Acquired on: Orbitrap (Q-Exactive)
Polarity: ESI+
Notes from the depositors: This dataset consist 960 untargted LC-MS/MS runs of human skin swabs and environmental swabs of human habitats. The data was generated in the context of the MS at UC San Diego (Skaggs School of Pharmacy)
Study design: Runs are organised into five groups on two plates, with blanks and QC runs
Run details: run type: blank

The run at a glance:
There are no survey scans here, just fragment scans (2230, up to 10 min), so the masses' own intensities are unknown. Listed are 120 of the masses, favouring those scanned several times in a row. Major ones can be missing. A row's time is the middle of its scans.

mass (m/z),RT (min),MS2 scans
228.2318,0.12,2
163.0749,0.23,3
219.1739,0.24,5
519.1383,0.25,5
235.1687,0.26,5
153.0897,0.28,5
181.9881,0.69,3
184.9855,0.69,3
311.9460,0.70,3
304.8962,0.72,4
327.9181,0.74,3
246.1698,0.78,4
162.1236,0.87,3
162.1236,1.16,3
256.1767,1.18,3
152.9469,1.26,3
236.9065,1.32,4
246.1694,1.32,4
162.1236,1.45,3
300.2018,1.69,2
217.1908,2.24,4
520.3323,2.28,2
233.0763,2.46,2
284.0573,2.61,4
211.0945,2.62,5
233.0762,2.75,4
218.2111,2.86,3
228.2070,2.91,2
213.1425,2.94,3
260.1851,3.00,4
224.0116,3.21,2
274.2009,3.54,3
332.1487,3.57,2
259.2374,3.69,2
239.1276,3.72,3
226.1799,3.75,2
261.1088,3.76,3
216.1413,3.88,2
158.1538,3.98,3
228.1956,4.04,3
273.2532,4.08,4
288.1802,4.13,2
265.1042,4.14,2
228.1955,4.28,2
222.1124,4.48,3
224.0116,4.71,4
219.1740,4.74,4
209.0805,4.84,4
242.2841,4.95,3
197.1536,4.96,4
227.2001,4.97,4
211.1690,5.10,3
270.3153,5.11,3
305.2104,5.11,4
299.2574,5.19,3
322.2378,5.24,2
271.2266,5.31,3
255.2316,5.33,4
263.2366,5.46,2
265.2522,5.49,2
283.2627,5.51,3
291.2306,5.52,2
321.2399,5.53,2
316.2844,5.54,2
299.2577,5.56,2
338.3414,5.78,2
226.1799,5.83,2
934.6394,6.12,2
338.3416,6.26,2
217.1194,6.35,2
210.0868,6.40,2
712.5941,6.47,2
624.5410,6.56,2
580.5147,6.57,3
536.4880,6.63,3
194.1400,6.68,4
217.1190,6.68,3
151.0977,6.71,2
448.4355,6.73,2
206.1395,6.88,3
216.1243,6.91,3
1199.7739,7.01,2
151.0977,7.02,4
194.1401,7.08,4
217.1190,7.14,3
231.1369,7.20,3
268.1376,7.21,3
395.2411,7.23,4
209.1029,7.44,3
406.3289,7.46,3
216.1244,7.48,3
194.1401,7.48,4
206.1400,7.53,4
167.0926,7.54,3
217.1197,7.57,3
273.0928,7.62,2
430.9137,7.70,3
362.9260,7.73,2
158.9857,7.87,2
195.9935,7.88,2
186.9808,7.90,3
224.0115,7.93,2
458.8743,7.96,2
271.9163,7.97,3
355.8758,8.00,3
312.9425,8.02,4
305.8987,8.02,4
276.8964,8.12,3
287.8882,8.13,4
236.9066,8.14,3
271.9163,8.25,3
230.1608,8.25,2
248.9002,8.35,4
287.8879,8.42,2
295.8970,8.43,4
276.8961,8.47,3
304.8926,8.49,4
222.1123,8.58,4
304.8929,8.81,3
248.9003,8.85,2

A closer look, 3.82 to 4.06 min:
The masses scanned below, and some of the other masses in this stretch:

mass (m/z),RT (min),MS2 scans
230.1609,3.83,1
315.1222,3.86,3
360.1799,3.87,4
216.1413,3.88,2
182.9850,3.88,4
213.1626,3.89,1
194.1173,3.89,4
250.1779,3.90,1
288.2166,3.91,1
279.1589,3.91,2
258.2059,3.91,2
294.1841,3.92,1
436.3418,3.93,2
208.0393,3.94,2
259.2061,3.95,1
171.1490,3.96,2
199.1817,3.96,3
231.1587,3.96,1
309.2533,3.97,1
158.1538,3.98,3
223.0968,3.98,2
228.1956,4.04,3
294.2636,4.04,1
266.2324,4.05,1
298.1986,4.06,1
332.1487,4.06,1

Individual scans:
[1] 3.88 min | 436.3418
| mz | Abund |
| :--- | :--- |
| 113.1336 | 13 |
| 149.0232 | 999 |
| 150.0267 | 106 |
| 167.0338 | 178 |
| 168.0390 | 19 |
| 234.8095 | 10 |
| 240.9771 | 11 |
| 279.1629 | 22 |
Ion C26H46NO4+, likely [M+NH4]+ of C26H42O4; structure open. (p = 0.84).
Annotated peaks:
- 167.0338: C8H7O4+
- 149.0232: C8H5O3+
Candidates for C26H42O4 [M+NH4]+, with the chance of each:
- 0.10 Dinonyl phthalate, CCCCCCCCCOC(=O)c1ccccc1C(=O)OCCCCCCCCC
- 0.03 dinonan-2-yl benzene-1,3-dicarboxylate, CCCCCCCC(C)OC(=O)c1cccc(C(=O)OC(C)CCCCCCC)c1
- 0.03 Di(2,6-dimethyl-4-heptyl) phthalate, CC(C)CC(CC(C)C)OC(=O)c1ccccc1C(=O)OC(CC(C)C)CC(C)C
- 0.84 none of these

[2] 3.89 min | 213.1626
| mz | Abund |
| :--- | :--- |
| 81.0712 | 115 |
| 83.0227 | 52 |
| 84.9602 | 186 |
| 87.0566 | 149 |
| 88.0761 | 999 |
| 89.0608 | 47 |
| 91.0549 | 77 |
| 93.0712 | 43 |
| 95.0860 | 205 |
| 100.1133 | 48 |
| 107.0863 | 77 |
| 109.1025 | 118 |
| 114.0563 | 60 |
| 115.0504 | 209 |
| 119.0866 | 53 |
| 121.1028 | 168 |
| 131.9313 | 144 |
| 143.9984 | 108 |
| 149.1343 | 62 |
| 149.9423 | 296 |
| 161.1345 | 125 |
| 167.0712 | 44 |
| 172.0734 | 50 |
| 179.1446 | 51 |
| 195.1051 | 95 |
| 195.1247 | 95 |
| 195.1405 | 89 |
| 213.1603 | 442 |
By mass alone: 95.0860 C7H11+, 91.0549 C7H7+.

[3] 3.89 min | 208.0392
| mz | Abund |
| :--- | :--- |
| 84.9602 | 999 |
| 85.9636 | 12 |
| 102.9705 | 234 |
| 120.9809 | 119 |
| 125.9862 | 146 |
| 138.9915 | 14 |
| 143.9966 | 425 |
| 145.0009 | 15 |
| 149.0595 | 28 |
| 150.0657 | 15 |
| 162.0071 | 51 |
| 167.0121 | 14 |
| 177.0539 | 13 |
Reads as calcium adduct ion (CaC7H10N3O2+). (p = 0.80)

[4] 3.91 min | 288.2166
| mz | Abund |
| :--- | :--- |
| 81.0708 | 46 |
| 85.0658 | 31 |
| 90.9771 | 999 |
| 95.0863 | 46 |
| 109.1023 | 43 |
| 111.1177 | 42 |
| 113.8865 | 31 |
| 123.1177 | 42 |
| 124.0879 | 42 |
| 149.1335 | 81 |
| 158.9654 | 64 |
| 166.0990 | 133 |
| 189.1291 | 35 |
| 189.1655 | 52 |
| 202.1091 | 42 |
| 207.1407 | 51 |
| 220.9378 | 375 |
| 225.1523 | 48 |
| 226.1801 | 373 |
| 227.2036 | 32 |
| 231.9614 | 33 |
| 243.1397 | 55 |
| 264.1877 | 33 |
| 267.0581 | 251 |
Tentative composition C15H30NO4+. Some main peaks are unassigned, so the spectrum may be mixed.

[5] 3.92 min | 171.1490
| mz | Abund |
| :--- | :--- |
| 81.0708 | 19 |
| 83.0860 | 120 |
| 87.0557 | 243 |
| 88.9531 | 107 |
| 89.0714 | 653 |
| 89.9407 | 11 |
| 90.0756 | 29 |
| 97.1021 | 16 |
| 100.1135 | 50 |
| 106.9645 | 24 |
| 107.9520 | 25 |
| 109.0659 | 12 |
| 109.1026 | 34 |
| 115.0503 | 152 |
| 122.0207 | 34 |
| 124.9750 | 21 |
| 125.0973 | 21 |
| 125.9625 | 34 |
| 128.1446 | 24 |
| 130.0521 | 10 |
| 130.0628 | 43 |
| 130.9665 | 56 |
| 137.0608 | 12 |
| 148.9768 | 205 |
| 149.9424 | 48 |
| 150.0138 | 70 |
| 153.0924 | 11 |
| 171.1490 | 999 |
Ion C9H19N2O+, likely [M+H]+ of C9H18N2O; structure open. (p = 0.92).
Annotated peaks:
- 171.1490: precursor
- 89.0714: C3H9N2O+
- 87.0557: C3H7N2O+
- 83.0860: C6H11+
Candidates for C9H18N2O [M+H]+, with the chance of each:
- 0.13 1-Cyclohexyl-3-ethylurea, CCNC(=O)NC1CCCCC1
- 0.87 none of these

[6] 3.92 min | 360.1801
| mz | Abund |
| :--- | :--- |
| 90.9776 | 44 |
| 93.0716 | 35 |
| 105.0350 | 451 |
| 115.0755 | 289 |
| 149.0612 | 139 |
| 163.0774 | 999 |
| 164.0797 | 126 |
Composition C20H26NO5+; not identified further. A better scan would help confirm this. Some main peaks are unassigned, so the spectrum may be mixed.

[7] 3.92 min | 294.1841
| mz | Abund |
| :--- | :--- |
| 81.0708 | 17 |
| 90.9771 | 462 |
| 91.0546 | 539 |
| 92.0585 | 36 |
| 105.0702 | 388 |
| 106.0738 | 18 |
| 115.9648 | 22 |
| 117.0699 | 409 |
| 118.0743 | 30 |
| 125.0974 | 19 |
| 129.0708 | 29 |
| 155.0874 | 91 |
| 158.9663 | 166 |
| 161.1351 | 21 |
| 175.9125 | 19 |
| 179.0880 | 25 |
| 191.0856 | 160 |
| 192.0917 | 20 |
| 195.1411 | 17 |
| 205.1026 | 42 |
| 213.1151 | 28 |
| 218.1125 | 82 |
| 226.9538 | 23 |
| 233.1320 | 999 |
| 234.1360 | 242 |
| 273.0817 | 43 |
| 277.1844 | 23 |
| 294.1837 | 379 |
Composition C20H24NO+; not identified further.

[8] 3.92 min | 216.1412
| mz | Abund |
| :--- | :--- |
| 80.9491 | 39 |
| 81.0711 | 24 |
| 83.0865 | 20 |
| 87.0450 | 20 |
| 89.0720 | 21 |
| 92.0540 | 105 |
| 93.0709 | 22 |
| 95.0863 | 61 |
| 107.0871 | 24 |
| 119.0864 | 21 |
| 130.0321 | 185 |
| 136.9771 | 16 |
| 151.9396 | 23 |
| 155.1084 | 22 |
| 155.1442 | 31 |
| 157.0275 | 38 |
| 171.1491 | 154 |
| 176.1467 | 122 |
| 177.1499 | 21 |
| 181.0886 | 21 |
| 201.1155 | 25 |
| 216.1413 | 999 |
Tentative composition C11H22NOS+. (p = 0.58).
Annotated peaks:
- 216.1413: precursor
- 155.1442: C10H19O+
- 130.0321: C5H8NOS+
- 119.0864: C9H11+
- 95.0863: C7H11+
- 93.0709: C7H9+
- 92.0540: C3H10NS+
- 83.0865: C6H11+

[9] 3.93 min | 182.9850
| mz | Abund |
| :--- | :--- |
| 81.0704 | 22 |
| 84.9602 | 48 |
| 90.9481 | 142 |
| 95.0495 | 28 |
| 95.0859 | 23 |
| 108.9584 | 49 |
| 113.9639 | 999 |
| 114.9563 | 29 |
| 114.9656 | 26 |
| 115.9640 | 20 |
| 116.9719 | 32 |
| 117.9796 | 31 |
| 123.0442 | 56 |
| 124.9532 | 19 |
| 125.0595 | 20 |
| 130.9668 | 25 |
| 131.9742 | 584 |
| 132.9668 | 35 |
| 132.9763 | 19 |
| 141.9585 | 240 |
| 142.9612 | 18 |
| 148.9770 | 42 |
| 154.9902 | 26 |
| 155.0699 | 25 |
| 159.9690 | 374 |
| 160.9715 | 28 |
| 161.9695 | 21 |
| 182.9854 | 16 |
Likely inorganic or metal-containing ion. (p = 0.80)

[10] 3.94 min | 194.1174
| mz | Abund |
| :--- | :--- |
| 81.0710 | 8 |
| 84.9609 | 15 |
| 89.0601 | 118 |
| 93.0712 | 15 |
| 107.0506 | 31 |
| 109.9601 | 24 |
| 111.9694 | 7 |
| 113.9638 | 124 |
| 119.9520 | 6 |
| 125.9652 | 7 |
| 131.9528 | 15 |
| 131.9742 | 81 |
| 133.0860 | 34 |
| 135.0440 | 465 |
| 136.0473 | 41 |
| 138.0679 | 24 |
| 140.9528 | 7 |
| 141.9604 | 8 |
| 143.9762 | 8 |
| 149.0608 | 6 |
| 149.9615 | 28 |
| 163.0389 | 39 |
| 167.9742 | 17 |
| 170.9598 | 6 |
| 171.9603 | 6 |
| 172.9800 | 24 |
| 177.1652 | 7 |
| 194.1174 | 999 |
Composition C11H16NO2+; not identified further. A better scan would help confirm this. (p = 0.97).
Annotated peaks:
- 194.1174: precursor
- 135.0440: C8H7O2+

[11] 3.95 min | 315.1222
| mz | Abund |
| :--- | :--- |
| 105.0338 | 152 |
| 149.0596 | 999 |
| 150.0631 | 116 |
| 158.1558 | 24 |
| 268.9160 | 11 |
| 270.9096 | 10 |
[M+H]+ of C18H18O5; probably Diethylene glycol dibenzoate, O=C(OCCOCCOC(=O)c1ccccc1)c1ccccc1 or a near isomer. (p = 0.89).
Annotated peaks:
- 149.0596: C9H9O2+
- 105.0338: C7H5O+
Candidates for C18H18O5 [M+H]+, with the chance of each:
- 0.42 Diethylene glycol dibenzoate, O=C(OCCOCCOC(=O)c1ccccc1)c1ccccc1
- 0.58 none of these

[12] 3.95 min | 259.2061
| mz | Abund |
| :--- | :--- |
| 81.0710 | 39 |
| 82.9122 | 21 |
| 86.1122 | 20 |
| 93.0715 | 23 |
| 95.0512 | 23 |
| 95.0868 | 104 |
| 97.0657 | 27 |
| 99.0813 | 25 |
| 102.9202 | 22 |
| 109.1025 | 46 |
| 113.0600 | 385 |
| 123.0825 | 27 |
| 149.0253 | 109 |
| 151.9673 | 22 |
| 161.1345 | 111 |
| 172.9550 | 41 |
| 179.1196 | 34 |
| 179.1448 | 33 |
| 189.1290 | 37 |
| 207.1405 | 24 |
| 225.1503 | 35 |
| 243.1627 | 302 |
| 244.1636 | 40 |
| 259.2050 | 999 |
Tentative composition C18H27O+. May be an in-source fragment.

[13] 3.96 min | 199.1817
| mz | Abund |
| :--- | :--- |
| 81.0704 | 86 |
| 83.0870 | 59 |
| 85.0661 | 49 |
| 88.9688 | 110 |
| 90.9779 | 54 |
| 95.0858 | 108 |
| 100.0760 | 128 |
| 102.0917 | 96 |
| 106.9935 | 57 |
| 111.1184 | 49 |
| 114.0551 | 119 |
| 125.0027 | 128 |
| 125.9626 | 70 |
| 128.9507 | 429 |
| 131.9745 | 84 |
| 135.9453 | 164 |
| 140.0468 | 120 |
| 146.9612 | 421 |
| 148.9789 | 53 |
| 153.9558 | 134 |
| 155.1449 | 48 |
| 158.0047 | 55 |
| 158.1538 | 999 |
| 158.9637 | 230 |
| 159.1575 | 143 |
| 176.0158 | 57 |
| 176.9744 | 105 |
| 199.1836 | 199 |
By mass alone: 102.0917 C5H12NO+, 100.0760 C5H10NO+, 95.0858 C7H11+, 81.0704 C6H9+.

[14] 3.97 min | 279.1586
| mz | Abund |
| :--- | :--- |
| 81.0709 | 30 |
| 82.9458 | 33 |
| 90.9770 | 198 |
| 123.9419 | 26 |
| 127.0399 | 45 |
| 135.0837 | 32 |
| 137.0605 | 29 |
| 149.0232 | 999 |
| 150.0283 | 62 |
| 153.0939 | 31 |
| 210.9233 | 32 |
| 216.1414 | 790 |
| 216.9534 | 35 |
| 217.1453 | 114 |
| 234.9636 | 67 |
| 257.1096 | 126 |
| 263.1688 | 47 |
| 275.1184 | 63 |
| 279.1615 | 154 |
Composition C16H23O4+; not identified further. A better scan would help confirm this.

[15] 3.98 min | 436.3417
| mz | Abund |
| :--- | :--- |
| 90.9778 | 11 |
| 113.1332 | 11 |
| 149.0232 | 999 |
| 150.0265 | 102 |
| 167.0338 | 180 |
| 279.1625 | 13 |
Ion C26H46NO4+, likely [M+NH4]+ of C26H42O4; structure open. (p = 0.84).
Annotated peaks:
- 167.0338: C8H7O4+
- 149.0232: C8H5O3+
Candidates for C26H42O4 [M+NH4]+, with the chance of each:
- 0.10 Dinonyl phthalate, CCCCCCCCCOC(=O)c1ccccc1C(=O)OCCCCCCCCC
- 0.03 dinonan-2-yl benzene-1,3-dicarboxylate, CCCCCCCC(C)OC(=O)c1cccc(C(=O)OC(C)CCCCCCC)c1
- 0.03 Di(2,6-dimethyl-4-heptyl) phthalate, CC(C)CC(CC(C)C)OC(=O)c1ccccc1C(=O)OC(CC(C)C)CC(C)C
- 0.84 none of these

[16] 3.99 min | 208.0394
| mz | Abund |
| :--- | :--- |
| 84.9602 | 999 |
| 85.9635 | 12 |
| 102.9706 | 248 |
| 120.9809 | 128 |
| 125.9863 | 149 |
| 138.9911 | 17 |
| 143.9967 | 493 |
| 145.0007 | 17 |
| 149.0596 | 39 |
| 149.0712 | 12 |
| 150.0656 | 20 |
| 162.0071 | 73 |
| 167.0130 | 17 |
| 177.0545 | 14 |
Reads as calcium adduct ion (CaC7H10N3O2+). (p = 0.80)

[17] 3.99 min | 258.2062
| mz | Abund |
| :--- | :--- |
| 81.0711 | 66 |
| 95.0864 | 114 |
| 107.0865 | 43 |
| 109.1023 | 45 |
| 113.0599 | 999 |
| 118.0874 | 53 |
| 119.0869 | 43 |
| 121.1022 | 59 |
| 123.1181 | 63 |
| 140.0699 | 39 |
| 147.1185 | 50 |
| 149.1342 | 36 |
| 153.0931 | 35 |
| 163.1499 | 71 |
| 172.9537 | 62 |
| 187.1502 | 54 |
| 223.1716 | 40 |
Tentative composition C14H28NO3+. (p = 0.80).
Annotated peaks:
- 123.1181: C9H15+
- 121.1022: C9H13+
- 118.0874: C5H12NO2+
- 113.0599: C6H9O2+
- 109.1023: C8H13+
- 107.0865: C8H11+
- 95.0864: C7H11+
- 81.0711: C6H9+

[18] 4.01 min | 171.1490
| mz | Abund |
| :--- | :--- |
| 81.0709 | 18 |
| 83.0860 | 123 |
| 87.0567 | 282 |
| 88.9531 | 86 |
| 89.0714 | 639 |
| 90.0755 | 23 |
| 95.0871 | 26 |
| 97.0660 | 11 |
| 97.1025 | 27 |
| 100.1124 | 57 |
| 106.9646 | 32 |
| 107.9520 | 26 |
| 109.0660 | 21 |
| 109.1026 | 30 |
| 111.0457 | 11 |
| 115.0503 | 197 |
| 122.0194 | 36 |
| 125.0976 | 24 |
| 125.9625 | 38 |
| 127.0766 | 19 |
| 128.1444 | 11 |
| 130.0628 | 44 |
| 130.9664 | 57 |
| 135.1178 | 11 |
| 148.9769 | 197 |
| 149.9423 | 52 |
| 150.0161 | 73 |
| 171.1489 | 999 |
Ion C9H19N2O+, likely [M+H]+ of C9H18N2O; structure open.

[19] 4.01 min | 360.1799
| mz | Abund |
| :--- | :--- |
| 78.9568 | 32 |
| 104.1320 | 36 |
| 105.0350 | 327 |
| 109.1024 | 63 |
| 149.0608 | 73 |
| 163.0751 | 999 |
Tentatively Di(propylene glycol) dibenzoate, CC(COCC(C)OC(=O)c1ccccc1)OC(=O)c1ccccc1 (C20H22O5, [M+NH4]+). (p = 0.62).
Annotated peaks:
- 163.0751: C10H11O2+
- 149.0608: C9H9O2+
- 109.1024: C8H13+
Candidates for C20H22O5 [M+NH4]+, with the chance of each:
- 0.62 Di(propylene glycol) dibenzoate, CC(COCC(C)OC(=O)c1ccccc1)OC(=O)c1ccccc1
- 0.14 2-(2-benzoyloxypropoxy)propyl benzoate, CC(COC(=O)c1ccccc1)OCC(C)OC(=O)c1ccccc1
- 0.06 2-(1-benzoyloxypropan-2-yloxy)propyl benzoate, CC(COC(=O)c1ccccc1)OC(C)COC(=O)c1ccccc1
- 0.04 3-(3-benzoyloxypropoxy)propyl benzoate, O=C(OCCCOCCCOC(=O)c1ccccc1)c1ccccc1
- 0.14 none of these

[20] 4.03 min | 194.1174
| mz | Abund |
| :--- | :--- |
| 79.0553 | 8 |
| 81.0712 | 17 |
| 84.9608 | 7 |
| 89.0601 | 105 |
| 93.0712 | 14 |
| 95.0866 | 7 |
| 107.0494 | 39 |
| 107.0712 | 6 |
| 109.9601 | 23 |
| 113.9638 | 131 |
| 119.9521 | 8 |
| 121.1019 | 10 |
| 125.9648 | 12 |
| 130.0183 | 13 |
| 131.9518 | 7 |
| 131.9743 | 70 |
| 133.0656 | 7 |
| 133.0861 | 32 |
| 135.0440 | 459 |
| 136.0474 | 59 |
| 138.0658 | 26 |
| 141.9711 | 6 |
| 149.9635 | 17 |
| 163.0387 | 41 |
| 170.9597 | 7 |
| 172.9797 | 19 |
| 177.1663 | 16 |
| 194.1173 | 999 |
Composition C11H16NO2+; not identified further. (p = 0.99).
Annotated peaks:
- 194.1173: precursor
- 135.0440: C8H7O2+
- 107.0494: C7H7O+

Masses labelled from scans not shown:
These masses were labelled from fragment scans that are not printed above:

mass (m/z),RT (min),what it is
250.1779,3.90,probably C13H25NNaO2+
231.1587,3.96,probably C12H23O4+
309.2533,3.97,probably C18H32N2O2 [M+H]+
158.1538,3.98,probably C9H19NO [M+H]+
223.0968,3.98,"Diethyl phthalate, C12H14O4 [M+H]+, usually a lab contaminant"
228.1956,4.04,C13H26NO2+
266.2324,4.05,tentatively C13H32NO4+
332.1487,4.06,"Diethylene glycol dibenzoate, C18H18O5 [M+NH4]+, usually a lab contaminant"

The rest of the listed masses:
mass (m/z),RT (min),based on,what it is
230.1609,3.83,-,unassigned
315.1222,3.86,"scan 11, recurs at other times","likely Diethylene glycol dibenzoate or an isomer, C18H18O5 [M+H]+, usually a lab contaminant (perhaps background, or a peak's tail)"
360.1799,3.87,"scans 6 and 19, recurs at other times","tentatively Di(propylene glycol) dibenzoate, C20H22O5 [M+NH4]+, usually a lab contaminant (perhaps background, or a peak's tail)"
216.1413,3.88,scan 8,tentatively C11H22NOS+
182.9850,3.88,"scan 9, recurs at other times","probably an inorganic or metal-containing ion (perhaps background, or a peak's tail)"
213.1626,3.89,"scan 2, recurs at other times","unassigned (perhaps background, or a peak's tail)"
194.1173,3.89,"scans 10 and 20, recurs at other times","probably C11H16NO2+ (perhaps background, or a peak's tail)"
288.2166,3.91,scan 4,tentatively C15H30NO4+ (the spectrum may be mixed)
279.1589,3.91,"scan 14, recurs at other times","probably C16H23O4+ (perhaps background, or a peak's tail)"
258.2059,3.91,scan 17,tentatively C14H28NO3+
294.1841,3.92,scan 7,probably C20H24NO+
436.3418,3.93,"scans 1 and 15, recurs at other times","probably C26H42O4 [M+NH4]+ (perhaps background, or a peak's tail)"
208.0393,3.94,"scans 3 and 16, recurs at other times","probably a calcium adduct ion (perhaps background, or a peak's tail)"
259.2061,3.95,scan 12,tentatively C18H27O+
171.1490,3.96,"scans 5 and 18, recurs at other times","probably C9H18N2O [M+H]+ (perhaps background, or a peak's tail)"
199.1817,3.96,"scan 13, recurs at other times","unassigned (perhaps background, or a peak's tail)"
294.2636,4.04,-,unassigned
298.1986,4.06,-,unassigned